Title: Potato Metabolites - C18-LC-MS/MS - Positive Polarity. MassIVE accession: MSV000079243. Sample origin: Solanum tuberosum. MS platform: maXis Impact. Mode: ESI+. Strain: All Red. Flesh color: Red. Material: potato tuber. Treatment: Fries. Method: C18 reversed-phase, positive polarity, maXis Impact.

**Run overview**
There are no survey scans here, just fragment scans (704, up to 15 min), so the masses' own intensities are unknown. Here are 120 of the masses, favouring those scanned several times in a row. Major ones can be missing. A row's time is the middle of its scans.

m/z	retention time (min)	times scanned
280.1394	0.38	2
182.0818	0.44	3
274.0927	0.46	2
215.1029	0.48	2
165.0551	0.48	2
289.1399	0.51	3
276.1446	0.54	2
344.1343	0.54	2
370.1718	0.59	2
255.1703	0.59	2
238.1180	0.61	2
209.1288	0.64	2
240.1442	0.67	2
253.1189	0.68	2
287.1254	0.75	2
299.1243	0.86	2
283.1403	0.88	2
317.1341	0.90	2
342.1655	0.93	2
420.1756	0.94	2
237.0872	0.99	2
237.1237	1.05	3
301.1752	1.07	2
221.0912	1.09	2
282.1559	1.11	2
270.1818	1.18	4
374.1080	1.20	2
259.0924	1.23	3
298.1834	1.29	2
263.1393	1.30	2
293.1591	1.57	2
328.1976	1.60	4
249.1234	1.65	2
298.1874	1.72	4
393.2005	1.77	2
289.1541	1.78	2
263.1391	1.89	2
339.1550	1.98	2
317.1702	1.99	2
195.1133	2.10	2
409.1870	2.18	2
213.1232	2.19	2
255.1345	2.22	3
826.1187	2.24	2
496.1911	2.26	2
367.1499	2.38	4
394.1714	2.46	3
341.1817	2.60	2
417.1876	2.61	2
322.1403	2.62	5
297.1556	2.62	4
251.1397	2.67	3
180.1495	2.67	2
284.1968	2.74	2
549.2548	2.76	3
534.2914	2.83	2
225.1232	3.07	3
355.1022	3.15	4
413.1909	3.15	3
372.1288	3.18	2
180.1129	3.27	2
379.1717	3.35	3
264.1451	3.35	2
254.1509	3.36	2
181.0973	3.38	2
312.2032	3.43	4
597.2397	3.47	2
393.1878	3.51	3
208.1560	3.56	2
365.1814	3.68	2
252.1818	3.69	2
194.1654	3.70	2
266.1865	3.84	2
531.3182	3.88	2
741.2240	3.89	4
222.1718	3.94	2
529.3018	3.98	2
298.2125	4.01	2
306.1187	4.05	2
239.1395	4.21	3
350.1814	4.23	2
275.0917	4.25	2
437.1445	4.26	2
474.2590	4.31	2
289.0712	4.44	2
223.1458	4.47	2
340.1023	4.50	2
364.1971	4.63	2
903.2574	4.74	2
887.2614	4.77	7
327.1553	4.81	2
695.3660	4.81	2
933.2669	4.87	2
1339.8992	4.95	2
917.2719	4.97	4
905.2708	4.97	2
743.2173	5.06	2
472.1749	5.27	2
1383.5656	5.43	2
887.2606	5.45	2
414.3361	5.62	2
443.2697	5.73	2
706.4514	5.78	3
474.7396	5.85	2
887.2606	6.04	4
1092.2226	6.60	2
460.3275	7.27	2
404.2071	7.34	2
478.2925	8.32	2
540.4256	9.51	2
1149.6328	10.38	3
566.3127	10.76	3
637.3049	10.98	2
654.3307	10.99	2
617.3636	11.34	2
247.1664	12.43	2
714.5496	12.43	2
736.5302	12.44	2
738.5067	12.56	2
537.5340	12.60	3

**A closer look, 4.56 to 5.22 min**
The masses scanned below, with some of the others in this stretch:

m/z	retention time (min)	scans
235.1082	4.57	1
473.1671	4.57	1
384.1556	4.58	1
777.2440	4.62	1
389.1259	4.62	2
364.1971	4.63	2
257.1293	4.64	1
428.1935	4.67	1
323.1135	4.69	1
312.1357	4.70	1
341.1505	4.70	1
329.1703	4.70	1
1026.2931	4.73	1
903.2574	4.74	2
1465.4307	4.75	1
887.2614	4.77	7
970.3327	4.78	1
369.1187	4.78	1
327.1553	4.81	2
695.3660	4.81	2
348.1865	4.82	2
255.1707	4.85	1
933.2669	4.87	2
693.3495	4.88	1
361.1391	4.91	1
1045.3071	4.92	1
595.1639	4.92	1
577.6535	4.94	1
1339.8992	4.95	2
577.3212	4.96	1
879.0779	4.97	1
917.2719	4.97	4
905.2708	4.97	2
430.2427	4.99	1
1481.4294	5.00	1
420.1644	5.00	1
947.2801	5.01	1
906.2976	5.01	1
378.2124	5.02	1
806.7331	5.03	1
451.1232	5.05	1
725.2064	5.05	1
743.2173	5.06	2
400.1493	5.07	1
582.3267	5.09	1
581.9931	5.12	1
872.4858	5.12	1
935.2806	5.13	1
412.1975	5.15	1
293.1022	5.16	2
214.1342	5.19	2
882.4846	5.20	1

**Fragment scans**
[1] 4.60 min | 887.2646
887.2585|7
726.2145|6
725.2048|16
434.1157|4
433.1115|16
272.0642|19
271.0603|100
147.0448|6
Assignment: Level 3: related to the [M]+ ion of a known compound, COc1cc(-c2[o+]c3cccc(OC4OC(CO)C(O)C(O)C4O)c3cc2OC2OC(COC3OC(C)C(OC(=O)C=Cc4ccc(O)cc4)C(O)C3O)C(O)C(O)C2O)cc(O)c1O, with -CH2O (-30.0106 Da). That gives C42H47O21+. Treat the relationship as a lead only.

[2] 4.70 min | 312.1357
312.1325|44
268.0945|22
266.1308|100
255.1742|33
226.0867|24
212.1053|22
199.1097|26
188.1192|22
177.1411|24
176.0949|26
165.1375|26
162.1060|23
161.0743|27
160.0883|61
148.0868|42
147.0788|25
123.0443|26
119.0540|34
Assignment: Neutral losses: CH2O2 to 266.1308. No formula scored well. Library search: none.

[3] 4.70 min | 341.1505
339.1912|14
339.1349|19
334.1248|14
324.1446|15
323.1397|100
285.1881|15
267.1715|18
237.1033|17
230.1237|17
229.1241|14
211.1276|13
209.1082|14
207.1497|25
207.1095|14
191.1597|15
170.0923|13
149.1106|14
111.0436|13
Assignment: Neutral losses: H2O to 323.1397, C5H8O4 to 209.1082. Best ion formula, uncertain: C19H21N2O4+.

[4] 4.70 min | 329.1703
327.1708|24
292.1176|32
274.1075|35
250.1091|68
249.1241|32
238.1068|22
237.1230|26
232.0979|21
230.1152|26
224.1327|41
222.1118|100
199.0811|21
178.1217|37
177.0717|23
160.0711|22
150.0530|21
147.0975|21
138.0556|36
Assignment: Neutral losses: C3H9NO2 to 238.1068. Small ions: 138.0556 C7H8NO2+. No formula scored well. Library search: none.

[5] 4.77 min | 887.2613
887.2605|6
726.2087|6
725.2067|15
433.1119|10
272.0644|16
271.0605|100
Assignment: Likely formula C42H47O21 ([M]+, ion C42H47O21+). Estimated probability 0.92.
Candidates for C42H47O21 [M]+, with the chance of each:
  Pelargonidin 3-(4'''-p-coumarylrutinoside)-5-glucoside, CC1OC(OCC2OC(Oc3cc4c(OC5OC(CO)C(O)C(O)C5O)cc(O)cc4[o+]c3-c3ccc(O)cc3)C(O)C(O)C2O)C(O)C(O)C1OC(=O)C=Cc1ccc(O)cc1 (0.46)
  none of these (0.54)

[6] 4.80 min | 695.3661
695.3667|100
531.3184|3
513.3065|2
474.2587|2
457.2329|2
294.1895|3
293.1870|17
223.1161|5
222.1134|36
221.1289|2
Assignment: Likely formula C37H50N4O9 ([M+H]+, ion C37H51N4O9+). Estimated probability 0.99. Class: Phenols.
Candidates for C37H50N4O9 [M+H]+, with the chance of each:
  NCCCN(CCCCN(CCCNC(=O)CCc1ccc(O)c(O)c1)C(=O)CCc1ccc(O)c(O)c1)C(=O)CCc1ccc(O)c(O)c1 (0.19)
  O=C(CCc1ccc(O)c(O)c1)NCCCNCCCCN(CCCNC(=O)CCc1ccc(O)c(O)c1)C(=O)CCc1ccc(O)c(O)c1 (in silico) (0.19)
  none of these (0.62)

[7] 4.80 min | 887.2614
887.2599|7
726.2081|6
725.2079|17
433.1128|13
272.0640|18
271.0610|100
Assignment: Likely formula C42H47O21 ([M]+, ion C42H47O21+). Estimated probability 0.92.
Candidates for C42H47O21 [M]+, with the chance of each:
  Pelargonidin 3-(4'''-p-coumarylrutinoside)-5-glucoside, CC1OC(OCC2OC(Oc3cc4c(OC5OC(CO)C(O)C(O)C5O)cc(O)cc4[o+]c3-c3ccc(O)cc3)C(O)C(O)C2O)C(O)C(O)C1OC(=O)C=Cc1ccc(O)cc1 (0.46)
  none of these (0.54)

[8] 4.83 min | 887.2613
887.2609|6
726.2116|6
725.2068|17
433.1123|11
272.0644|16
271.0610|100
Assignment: Likely formula C42H47O21 ([M]+, ion C42H47O21+). Estimated probability 0.92.
Candidates for C42H47O21 [M]+, with the chance of each:
  Pelargonidin 3-(4'''-p-coumarylrutinoside)-5-glucoside, CC1OC(OCC2OC(Oc3cc4c(OC5OC(CO)C(O)C(O)C5O)cc(O)cc4[o+]c3-c3ccc(O)cc3)C(O)C(O)C2O)C(O)C(O)C1OC(=O)C=Cc1ccc(O)cc1 (0.46)
  none of these (0.54)

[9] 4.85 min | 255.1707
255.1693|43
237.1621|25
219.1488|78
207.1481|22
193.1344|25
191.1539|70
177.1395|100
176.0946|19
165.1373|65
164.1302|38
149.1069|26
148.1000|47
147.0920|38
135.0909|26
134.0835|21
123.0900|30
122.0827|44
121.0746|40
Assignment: Likely formula C13H22N2O3 ([M+H]+, ion C13H23N2O3+). Estimated probability 0.77.

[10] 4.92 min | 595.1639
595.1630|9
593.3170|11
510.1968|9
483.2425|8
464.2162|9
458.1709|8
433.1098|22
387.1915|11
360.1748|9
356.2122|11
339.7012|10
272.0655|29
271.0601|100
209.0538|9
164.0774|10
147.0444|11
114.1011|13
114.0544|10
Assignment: Composition C27H31O15+; not identified further. Estimated probability 0.99.

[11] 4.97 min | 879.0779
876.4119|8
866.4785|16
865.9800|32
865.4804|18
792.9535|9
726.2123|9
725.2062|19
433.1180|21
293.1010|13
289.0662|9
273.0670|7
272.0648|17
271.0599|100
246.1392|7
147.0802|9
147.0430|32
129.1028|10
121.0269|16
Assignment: Small ions: 129.1028 C6H13N2O+. No formula scored well. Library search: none.

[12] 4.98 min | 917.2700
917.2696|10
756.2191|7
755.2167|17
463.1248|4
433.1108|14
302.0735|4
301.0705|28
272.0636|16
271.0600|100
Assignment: Neutral losses: C6H10O5 to 755.2167. Likely formula C43H49O22 ([M]+, ion C43H49O22+). Estimated probability 0.86. Class: Flavonoids.
Candidates for C43H49O22 [M]+, with the chance of each:
  Pelargonidin 3-(4'''-feruloylrutinoside)-5-glucoside, COc1cc(C=CC(=O)OC2C(C)OC(OCC3OC(Oc4cc5c(OC6OC(CO)C(O)C(O)C6O)cc(O)cc5[o+]c4-c4ccc(O)cc4)C(O)C(O)C3O)C(O)C2O)ccc1O (0.27)
  none of these (0.73)

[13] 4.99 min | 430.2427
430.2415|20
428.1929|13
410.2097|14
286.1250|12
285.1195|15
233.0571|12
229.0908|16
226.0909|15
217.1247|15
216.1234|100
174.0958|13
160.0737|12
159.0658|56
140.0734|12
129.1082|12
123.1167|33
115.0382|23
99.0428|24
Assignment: [M+H]+ of C21H35NO8; best candidate, uncertain: COC(=O)CCC(=O)OCCN1C(C)(C)CC(OC(=O)CCC(=O)OC)CC1(C)C. This scan alone may not settle the call. Estimated probability 0.69.
Candidates for C21H35NO8 [M+H]+, with the chance of each:
  COC(=O)CCC(=O)OCCN1C(C)(C)CC(OC(=O)CCC(=O)OC)CC1(C)C (0.69)
  none of these (0.31)

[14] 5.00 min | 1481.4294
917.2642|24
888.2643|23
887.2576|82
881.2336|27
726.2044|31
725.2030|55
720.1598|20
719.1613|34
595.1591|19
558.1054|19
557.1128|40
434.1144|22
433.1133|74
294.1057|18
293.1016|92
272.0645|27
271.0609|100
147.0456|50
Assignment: Best ion formula, uncertain: C80H73O28+. Much of the strong signal is not assigned to this ion.

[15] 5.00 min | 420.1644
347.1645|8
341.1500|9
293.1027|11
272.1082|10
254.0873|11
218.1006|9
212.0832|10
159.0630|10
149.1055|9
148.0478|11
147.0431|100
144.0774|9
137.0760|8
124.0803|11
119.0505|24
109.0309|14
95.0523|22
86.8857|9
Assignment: Best ion formula, uncertain: C21H26NO8+. Estimated probability 0.63.

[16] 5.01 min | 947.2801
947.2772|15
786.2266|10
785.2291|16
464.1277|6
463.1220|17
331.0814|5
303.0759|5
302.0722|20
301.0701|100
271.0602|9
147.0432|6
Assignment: Neutral losses: C6H10O5 to 785.2291. Tentatively COc1cc(C=CC(=O)OC2C(C)OC(OCC3OC(Oc4cc5c(OC6OC(CO)C(O)C(O)C6O)cc(O)cc5[o+]c4-c4ccc(O)c(OC)c4)C(O)C(O)C3O)C(O)C2O)ccc1O or a related isomer (C44H51O23, [M]+). Estimated probability 0.53. Class: Flavonoids.
Candidates for C44H51O23 [M]+, with the chance of each:
  COc1cc(C=CC(=O)OC2C(C)OC(OCC3OC(Oc4cc5c(OC6OC(CO)C(O)C(O)C6O)cc(O)cc5[o+]c4-c4ccc(O)c(OC)c4)C(O)C(O)C3O)C(O)C2O)ccc1O (0.16)
  none of these (0.84)

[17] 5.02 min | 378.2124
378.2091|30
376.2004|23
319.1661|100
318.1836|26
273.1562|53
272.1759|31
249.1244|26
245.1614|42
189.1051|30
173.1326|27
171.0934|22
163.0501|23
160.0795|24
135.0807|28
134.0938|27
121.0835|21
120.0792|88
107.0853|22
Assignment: Best ion formula, uncertain: C18H28N5O4+. This scan alone may not settle the call. Estimated probability 0.65.

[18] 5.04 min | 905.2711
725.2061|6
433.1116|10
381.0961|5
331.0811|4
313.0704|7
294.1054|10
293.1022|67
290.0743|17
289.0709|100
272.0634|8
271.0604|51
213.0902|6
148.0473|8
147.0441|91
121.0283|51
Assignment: Likely formula C42H48O22 ([M+H]+, ion C42H49O22+). Estimated probability 0.93.
Candidates for C42H48O22 [M+H]+, with the chance of each:
  CC1OC(OCC2OC(OC3=C(c4ccc(O)c(O)c4)OC4=CC(O)C=C(OC5OC(CO)C(O)C(O)C5O)C4=C3)C(O)C(O)C2O)C(O)C(O)C1OC(=O)C=Cc1ccc(O)cc1 (in silico) (0.13)
  none of these (0.87)

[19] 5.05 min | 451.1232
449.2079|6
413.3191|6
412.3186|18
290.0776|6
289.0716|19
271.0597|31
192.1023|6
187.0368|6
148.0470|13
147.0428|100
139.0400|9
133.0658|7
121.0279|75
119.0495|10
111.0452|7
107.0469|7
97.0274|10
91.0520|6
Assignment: Neutral losses: C6H10O5 to 289.0716, C6H12O6 to 271.0597. Likely formula C21H22O11 ([M+H]+, ion C21H23O11+). Estimated probability 0.75.

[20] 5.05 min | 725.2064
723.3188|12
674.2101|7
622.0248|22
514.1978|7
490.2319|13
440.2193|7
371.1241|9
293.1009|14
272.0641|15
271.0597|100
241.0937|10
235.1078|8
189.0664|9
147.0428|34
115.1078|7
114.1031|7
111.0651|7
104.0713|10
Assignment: Composition C36H37O16+; not identified further. Estimated probability 0.96.

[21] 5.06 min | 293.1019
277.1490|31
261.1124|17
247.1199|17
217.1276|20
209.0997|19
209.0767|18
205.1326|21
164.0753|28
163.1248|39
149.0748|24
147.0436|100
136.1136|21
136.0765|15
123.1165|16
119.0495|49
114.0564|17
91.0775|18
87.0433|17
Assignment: Neutral losses: C6H10O4 to 147.0436. Best ion formula, uncertain: C15H17O6+. Much of the strong signal is not assigned to this ion.

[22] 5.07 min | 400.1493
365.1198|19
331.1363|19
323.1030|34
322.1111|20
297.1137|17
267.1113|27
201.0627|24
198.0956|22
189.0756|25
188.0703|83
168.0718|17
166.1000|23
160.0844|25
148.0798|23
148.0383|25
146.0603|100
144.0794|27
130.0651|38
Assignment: Likely formula C20H21N3O6 ([M+H]+, ion C20H22N3O6+). This scan alone may not settle the call. Estimated probability 0.85.

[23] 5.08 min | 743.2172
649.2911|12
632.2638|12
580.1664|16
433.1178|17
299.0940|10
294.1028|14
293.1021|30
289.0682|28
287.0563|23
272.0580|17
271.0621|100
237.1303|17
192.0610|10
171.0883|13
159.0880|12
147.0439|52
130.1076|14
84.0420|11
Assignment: Best ion formula, uncertain: C36H39O17+.

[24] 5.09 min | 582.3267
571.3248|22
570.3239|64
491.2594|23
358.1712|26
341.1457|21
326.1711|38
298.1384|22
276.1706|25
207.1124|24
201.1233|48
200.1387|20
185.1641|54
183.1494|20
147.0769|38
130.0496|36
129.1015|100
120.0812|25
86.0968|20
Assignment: Small ions: 130.0496 C5H8NO3+, 120.0812 C8H10N+, 86.0968 C5H12N+. No formula scored well. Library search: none.

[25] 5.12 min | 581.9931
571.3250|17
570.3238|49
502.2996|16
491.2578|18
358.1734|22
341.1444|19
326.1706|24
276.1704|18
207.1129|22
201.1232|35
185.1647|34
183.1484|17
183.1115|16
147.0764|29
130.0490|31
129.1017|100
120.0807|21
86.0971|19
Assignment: Small ions: 120.0807 C8H10N+, 86.0971 C5H12N+. No formula scored well. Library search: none.

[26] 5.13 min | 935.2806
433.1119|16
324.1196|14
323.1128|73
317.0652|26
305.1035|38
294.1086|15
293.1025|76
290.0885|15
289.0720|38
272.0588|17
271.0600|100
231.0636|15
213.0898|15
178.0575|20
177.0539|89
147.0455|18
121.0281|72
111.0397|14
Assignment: Likely formula C43H50O23 ([M+H]+, ion C43H51O23+). This scan alone may not settle the call. Estimated probability 0.84.
Candidates for C43H50O23 [M+H]+, with the chance of each:
  COc1cc(C=CC(=O)OC2C(C)OC(OCC3OC(OC4=C(c5ccc(O)c(O)c5)OC5=CC(O)C=C(OC6OC(CO)C(O)C(O)C6O)C5=C4)C(O)C(O)C3O)C(O)C2O)ccc1O (in silico) (0.13)
  none of these (0.87)

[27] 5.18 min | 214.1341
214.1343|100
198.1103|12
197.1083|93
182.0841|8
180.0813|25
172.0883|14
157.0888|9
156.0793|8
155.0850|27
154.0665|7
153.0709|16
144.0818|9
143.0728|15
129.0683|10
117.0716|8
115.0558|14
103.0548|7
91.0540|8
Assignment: Likely formula C13H15N3 ([M+H]+, ion C13H16N3+). Estimated probability 0.95.

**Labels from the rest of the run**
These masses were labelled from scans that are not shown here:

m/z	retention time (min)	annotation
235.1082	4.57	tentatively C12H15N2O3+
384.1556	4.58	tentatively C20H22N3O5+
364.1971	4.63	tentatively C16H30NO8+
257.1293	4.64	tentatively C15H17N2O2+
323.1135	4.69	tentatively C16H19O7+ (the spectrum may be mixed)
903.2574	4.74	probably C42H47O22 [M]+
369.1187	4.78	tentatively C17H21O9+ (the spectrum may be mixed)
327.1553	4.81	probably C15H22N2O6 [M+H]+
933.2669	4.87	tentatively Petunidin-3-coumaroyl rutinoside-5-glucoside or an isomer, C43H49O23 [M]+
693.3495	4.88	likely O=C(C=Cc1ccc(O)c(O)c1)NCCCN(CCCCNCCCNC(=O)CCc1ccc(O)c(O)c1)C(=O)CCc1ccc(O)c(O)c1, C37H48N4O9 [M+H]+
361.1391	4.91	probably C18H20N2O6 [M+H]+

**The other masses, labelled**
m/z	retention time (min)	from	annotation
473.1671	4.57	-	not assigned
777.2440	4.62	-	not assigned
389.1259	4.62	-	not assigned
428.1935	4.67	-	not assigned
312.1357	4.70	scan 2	not assigned
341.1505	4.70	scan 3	tentatively C19H21N2O4+
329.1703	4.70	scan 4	not assigned
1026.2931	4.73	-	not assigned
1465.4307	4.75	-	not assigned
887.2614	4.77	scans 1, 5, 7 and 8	probably C42H47O21 [M]+
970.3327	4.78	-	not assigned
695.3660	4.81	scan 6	probably C37H50N4O9 [M+H]+
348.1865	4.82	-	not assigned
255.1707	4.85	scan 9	probably C13H22N2O3 [M+H]+
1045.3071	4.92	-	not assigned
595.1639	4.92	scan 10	C27H31O15+
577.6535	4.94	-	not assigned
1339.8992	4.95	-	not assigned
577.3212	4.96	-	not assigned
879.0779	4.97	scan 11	not assigned
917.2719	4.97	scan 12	probably C43H49O22 [M]+
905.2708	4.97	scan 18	probably C42H48O22 [M+H]+
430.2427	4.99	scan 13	tentatively COC(=O)CCC(=O)OCCN1C(C)(C)CC(OC(=O)CCC(=O)OC)CC1(C)C, C21H35NO8 [M+H]+, usually a lab contaminant
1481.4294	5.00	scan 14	tentatively C80H73O28+ (the spectrum may be mixed)
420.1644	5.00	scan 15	tentatively C21H26NO8+
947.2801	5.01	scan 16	tentatively COc1cc(C=CC(=O)OC2C(C)OC(OCC3OC(Oc4cc5c(OC6OC(CO)C(O)C(O)C6O)cc(O)cc5[o+]c4-c4ccc(O)c(OC)c4)C(O)C(O)C3O)C(O)C2O)ccc1O or an isomer, C44H51O23 [M]+
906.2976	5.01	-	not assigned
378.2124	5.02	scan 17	tentatively C18H28N5O4+
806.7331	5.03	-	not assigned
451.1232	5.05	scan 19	probably C21H22O11 [M+H]+
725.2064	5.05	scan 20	C36H37O16+
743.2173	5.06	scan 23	tentatively C36H39O17+
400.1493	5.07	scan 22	probably C20H21N3O6 [M+H]+
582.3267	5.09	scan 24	not assigned
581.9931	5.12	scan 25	not assigned
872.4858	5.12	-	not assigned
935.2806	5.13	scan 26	probably C43H50O23 [M+H]+
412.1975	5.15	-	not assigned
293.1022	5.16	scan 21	tentatively C15H17O6+ (the spectrum may be mixed)
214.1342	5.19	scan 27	probably C13H15N3 [M+H]+
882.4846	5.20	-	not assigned